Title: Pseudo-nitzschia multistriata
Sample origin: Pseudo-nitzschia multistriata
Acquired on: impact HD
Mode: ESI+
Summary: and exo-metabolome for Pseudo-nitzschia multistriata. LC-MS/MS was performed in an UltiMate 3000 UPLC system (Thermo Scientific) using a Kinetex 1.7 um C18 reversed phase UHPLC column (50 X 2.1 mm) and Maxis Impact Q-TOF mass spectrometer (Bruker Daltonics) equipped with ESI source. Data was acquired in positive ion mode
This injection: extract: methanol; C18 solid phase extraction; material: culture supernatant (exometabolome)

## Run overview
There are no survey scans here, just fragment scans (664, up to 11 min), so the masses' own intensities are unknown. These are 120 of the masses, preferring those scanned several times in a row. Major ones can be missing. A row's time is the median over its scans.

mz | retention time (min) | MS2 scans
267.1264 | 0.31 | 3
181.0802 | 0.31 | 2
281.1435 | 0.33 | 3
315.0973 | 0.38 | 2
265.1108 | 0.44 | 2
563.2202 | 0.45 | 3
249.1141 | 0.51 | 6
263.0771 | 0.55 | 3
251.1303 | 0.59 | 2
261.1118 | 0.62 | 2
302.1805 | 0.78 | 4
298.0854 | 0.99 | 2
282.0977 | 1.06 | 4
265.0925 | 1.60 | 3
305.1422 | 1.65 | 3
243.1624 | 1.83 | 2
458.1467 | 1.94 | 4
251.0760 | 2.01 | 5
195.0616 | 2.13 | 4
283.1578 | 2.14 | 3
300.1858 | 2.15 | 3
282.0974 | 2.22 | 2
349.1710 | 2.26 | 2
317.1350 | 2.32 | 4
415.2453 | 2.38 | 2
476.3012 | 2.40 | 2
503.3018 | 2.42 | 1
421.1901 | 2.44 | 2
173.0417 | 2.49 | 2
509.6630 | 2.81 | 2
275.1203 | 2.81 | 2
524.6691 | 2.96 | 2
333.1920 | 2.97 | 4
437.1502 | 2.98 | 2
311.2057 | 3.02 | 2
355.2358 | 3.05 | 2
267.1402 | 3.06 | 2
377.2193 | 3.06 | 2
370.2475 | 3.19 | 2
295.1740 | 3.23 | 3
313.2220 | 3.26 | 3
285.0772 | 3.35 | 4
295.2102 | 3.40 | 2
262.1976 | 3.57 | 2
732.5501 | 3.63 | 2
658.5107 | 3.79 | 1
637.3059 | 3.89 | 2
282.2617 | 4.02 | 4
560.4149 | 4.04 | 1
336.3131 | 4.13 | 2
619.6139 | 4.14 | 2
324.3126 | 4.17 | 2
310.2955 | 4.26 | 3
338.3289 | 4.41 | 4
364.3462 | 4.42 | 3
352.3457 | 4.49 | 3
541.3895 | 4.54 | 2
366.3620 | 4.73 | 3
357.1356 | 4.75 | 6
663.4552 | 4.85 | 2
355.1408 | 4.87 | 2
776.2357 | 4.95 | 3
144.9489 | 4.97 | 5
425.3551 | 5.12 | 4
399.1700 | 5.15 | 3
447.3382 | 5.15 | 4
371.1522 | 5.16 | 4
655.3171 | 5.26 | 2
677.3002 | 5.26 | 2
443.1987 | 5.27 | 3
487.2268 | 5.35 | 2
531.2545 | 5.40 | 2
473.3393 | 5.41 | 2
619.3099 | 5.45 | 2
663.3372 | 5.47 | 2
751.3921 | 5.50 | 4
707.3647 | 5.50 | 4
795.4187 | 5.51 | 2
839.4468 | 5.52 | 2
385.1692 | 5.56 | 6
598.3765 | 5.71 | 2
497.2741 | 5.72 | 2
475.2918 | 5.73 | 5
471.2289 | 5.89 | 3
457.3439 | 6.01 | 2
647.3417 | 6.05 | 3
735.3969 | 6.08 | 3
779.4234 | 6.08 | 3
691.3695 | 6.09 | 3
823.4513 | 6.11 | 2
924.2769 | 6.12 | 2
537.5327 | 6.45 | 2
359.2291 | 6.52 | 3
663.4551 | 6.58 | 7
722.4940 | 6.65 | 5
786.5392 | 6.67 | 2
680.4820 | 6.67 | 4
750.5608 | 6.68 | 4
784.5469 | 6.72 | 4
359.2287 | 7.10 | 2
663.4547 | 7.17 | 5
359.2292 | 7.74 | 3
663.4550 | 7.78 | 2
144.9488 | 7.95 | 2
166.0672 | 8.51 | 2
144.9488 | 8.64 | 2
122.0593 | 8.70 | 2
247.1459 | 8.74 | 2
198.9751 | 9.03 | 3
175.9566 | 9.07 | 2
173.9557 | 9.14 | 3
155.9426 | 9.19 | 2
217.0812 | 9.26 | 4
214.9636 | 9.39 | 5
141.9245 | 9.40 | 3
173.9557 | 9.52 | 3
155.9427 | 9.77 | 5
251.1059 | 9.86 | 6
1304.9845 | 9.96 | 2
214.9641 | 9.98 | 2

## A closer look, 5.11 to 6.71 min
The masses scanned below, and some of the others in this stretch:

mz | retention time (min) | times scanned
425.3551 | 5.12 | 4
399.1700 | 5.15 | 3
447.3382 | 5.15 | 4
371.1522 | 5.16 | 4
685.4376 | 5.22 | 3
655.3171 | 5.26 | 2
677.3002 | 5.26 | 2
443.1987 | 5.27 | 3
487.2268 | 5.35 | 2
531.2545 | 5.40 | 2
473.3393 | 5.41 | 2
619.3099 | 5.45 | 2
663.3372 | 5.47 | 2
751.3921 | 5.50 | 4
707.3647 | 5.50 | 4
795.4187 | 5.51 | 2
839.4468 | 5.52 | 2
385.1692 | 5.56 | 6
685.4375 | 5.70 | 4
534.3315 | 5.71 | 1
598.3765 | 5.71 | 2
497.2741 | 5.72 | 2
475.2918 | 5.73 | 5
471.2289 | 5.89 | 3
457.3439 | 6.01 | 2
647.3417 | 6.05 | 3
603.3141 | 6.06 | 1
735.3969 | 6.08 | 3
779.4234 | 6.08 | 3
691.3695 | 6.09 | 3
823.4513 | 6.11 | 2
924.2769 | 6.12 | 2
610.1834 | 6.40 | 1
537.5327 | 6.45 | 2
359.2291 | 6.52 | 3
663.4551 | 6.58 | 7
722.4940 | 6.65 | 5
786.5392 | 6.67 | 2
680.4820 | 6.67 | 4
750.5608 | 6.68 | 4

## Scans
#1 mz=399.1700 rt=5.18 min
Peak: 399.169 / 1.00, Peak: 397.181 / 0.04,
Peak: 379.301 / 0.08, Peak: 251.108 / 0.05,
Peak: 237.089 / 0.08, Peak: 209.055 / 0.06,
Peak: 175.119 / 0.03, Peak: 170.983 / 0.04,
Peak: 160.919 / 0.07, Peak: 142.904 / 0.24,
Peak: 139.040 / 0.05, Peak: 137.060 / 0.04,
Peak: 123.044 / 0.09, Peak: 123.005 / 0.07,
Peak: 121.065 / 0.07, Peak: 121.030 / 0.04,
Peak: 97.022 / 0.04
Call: By mass alone: 121.065 C8H9O+.

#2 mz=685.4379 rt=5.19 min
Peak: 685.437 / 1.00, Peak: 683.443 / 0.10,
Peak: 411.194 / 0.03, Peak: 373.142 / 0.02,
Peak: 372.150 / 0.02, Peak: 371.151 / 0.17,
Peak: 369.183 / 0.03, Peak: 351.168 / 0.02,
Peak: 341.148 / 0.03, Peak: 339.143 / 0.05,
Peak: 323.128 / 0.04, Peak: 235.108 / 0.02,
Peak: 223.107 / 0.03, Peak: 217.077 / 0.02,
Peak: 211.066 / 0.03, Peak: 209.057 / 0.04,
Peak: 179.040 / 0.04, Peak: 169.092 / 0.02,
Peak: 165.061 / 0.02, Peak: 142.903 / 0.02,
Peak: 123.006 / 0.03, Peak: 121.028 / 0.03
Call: Composition C42H63NaO4P+; not identified further. This ion alone may not settle the call.

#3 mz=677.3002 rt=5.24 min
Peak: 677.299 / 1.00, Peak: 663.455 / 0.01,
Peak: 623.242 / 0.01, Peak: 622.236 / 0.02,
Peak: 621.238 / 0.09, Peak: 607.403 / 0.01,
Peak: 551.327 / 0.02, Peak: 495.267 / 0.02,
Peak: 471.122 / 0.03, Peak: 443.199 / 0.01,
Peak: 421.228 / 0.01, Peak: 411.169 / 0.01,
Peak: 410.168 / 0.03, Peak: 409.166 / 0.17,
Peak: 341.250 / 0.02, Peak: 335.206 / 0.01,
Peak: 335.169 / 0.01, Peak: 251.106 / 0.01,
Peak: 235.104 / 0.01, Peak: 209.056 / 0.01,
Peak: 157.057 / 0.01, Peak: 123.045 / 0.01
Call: Precursor loses C4H8 to 621.238.

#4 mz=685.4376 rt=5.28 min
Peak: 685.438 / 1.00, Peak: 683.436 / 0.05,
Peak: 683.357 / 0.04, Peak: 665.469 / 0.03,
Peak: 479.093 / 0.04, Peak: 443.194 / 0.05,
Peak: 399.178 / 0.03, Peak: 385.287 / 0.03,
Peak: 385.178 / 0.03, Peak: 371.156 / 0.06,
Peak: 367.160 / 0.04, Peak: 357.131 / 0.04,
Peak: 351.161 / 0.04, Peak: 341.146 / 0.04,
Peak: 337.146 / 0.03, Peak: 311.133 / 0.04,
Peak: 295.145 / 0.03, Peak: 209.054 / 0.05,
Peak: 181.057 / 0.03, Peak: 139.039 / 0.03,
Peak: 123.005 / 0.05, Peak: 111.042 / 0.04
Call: Composition C42H63NaO4P+; not identified further. This ion alone may not settle the call.

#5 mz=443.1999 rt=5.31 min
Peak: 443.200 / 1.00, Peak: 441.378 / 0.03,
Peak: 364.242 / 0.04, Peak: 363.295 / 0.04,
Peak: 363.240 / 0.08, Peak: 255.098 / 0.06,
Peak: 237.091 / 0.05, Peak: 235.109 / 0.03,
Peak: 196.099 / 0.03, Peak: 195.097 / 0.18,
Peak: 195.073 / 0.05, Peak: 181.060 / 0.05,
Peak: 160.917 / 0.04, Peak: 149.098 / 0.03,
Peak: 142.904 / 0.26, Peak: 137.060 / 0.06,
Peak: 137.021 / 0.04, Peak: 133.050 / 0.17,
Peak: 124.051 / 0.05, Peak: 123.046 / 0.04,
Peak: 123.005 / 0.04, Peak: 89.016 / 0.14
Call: By mass alone: 137.060 C8H9O2+, 133.050 C5H9O4+, 124.051 C5H6N3O+.

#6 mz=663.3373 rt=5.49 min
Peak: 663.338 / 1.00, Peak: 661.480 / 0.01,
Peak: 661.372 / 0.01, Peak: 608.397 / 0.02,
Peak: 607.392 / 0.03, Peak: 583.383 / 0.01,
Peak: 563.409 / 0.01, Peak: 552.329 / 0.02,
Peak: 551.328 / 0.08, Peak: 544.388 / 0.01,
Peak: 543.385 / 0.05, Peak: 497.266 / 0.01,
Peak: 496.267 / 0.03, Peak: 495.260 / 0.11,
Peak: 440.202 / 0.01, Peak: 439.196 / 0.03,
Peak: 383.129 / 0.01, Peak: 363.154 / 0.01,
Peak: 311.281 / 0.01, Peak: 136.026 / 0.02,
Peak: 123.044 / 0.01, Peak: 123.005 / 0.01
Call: Tentative composition C31H47N6O10+. This spectrum alone may not be enough to confirm it.
Possible structures for C31H46N6O10 [M+H]+ (probability): CC(NC(=O)C1CCCN1C(=O)C(NC(=O)C(Cc1ccccc1)NC(=O)C(N)CCC(=O)O)C(C)O)C(=O)NC(C(=O)O)C(C)C (in silico) (10%); something else (90%)
Peaks: 663.338 = C31H47N6O10+ (precursor); 440.202 = C20H30N3O8+; 439.196 = C22H31O9+; 311.281 = C17H35N4O+

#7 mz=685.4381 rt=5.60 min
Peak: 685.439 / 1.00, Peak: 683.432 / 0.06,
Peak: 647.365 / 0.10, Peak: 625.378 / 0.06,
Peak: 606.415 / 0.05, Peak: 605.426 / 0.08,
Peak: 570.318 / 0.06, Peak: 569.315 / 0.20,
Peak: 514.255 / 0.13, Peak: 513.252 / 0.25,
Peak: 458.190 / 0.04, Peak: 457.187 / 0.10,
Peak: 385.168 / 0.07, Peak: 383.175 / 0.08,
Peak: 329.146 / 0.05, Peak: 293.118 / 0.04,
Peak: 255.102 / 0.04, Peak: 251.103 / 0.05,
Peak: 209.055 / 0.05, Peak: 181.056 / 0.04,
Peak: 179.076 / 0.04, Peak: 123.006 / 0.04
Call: Tentative composition C42H63NaO4P+. This ion alone may not settle the call.

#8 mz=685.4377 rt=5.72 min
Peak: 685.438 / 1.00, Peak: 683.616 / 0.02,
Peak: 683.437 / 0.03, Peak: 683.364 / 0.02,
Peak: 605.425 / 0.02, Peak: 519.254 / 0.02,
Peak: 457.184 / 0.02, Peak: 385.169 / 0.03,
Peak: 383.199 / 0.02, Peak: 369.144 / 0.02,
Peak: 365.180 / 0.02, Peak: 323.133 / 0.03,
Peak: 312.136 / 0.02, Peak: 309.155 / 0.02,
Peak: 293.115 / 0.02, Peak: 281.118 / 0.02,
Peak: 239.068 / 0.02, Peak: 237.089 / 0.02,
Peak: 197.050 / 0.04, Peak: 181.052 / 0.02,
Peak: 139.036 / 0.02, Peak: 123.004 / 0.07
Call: Tentative composition C42H63NaO4P+. This ion alone may not settle the call.

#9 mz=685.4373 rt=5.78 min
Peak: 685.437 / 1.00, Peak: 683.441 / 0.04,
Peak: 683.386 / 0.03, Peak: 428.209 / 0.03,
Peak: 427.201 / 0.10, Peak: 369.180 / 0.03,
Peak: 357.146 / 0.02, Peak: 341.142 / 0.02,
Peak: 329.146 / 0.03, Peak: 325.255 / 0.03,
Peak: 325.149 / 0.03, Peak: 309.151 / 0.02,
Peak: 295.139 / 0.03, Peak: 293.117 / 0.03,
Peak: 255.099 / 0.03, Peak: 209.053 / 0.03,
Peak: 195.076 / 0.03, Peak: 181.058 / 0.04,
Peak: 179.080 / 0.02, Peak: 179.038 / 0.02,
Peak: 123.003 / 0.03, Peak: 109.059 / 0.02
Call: Tentative composition C42H63NaO4P+. This ion alone may not settle the call.

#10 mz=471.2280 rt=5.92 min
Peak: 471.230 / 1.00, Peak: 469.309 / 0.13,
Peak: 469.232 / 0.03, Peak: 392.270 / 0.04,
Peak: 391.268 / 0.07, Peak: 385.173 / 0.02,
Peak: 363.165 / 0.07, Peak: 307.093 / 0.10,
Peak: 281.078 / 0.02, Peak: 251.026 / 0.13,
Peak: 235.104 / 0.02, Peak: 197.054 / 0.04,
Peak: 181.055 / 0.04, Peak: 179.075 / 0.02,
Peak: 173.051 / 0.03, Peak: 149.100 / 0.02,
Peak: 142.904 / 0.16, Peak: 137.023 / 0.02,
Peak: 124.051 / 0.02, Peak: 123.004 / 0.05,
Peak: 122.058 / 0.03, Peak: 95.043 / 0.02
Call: No confident match or formula.

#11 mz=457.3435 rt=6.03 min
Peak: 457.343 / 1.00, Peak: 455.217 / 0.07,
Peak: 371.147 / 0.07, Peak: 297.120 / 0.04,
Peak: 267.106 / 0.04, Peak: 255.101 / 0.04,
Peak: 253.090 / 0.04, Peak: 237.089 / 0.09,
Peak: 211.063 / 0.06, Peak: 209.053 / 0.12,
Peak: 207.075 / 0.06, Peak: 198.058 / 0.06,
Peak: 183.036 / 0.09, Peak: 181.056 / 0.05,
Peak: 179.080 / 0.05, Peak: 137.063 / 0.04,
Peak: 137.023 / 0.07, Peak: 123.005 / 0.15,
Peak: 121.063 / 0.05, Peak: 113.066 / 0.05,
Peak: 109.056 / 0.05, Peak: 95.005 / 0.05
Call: Tentative composition C28H45N2O3+. This scan alone may not settle the call.

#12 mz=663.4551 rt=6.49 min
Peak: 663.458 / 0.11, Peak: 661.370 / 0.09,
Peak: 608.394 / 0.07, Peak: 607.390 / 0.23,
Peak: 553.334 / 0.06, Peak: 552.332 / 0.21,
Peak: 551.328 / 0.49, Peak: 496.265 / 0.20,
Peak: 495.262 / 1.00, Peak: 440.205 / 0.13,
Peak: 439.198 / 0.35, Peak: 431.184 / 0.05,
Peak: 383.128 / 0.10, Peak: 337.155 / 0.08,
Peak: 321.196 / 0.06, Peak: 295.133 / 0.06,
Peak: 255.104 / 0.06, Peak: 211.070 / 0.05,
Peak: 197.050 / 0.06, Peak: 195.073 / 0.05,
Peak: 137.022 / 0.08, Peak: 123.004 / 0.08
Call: Composition C42H64O4P+; not identified further. This scan alone may not settle the call.

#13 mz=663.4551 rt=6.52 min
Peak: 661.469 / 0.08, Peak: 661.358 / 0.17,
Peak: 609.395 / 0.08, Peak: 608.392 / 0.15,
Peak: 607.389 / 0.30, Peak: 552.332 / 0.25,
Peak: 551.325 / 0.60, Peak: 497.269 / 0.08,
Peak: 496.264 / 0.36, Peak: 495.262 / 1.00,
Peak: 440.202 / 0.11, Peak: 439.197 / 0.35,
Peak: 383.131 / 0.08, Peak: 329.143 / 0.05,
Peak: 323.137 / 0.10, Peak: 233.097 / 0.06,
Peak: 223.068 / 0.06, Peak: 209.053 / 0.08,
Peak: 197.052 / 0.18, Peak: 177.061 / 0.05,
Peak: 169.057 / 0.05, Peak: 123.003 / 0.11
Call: Composition C42H64O4P+; not identified further. This scan alone may not settle the call.

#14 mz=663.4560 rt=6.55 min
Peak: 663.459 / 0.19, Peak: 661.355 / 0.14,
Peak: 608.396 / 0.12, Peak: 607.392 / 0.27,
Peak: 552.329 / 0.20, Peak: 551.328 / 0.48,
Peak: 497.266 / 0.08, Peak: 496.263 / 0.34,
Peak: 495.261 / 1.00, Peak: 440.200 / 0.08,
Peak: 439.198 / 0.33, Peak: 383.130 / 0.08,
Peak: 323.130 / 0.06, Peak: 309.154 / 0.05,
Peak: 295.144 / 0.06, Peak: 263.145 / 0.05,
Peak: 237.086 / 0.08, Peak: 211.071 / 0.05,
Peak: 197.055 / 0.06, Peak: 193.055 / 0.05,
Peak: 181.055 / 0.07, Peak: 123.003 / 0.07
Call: Composition C42H64O4P+; not identified further. This scan alone may not settle the call.

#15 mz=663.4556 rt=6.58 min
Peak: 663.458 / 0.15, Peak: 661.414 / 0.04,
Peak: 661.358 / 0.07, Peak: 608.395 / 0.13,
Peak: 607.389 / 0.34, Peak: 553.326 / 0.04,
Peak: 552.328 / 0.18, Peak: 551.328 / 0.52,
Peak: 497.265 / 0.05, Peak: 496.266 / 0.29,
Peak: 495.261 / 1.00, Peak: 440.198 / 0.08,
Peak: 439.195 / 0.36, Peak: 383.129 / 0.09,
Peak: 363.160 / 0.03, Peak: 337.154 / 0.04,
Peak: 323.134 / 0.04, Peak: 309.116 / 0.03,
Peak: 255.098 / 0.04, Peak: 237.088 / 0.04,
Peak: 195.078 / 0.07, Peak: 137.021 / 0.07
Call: Composition C42H64O4P+; not identified further. This scan alone may not settle the call.

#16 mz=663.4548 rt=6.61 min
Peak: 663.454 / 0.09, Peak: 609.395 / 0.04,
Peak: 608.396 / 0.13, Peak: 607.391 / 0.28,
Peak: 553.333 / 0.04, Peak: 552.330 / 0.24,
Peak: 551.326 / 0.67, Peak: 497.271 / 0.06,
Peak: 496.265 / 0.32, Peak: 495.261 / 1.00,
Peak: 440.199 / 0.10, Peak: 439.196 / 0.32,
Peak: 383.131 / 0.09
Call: Composition C42H64O4P+; not identified further. This scan alone may not settle the call.

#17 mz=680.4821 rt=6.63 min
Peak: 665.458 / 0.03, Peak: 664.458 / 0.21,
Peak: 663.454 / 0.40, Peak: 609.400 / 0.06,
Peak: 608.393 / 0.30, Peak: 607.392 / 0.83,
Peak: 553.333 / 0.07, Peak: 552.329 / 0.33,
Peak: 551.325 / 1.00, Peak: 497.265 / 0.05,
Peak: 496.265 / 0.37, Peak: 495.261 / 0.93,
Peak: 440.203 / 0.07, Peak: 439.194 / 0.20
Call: Tentative composition C42H67NO4P+. This ion alone may not settle the call.

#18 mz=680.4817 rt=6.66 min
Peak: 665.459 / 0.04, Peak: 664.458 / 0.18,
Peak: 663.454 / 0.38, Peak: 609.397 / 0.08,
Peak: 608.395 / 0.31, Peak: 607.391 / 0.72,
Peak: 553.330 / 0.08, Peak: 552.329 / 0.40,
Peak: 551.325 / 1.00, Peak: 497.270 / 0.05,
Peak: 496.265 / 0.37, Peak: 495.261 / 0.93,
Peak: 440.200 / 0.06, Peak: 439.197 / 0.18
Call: Tentative composition C42H67NO4P+.

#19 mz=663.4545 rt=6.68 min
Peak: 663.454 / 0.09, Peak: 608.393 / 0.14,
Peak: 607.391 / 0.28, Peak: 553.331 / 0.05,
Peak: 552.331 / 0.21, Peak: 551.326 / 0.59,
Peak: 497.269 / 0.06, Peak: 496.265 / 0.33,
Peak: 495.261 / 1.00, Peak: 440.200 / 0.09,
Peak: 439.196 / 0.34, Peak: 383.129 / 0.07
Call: Composition C42H64O4P+; not identified further. This scan alone may not settle the call.

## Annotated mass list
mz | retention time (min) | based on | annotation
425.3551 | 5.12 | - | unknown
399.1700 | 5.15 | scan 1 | unknown
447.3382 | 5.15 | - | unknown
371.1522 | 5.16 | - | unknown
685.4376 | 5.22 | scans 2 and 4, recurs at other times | probably C42H63NaO4P+ (perhaps background, or a peak's tail)
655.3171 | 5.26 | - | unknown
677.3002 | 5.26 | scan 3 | unknown
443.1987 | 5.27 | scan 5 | unknown
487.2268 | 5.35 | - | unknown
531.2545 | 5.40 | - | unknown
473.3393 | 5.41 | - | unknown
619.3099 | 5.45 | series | probably a PEG-type polymer or detergent, in a series 44.026 Da apart in neutral mass
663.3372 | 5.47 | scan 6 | tentatively C31H47N6O10+
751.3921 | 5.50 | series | probably a PEG-type polymer or detergent, in a series 44.026 Da apart in neutral mass
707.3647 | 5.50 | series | probably a PEG-type polymer or detergent, in a series 44.026 Da apart in neutral mass
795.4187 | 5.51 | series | probably a PEG-type polymer or detergent, in a series 44.026 Da apart in neutral mass
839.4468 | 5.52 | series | probably a PEG-type polymer or detergent, in a series 44.026 Da apart in neutral mass
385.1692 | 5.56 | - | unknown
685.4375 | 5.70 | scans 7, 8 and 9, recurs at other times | tentatively C42H63NaO4P+ (perhaps background, or a peak's tail)
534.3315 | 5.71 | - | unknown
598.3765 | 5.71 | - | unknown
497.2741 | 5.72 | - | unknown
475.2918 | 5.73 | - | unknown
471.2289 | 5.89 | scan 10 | unknown
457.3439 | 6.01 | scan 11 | tentatively C28H45N2O3+
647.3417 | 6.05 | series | probably a PEG-type polymer or detergent, in a series 44.026 Da apart in neutral mass
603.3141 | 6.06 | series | probably a PEG-type polymer or detergent, in a series 44.026 Da apart in neutral mass
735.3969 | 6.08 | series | probably a PEG-type polymer or detergent, in a series 44.026 Da apart in neutral mass
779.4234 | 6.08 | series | probably a PEG-type polymer or detergent, in a series 44.026 Da apart in neutral mass
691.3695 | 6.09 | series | probably a PEG-type polymer or detergent, in a series 44.026 Da apart in neutral mass
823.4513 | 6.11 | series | probably a PEG-type polymer or detergent, in a series 44.026 Da apart in neutral mass
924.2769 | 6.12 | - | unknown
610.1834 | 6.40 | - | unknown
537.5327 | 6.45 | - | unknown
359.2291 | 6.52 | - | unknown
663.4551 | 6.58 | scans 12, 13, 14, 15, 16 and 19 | probably C42H64O4P+
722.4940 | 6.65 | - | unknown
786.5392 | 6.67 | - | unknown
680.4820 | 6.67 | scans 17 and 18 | tentatively C42H67NO4P+
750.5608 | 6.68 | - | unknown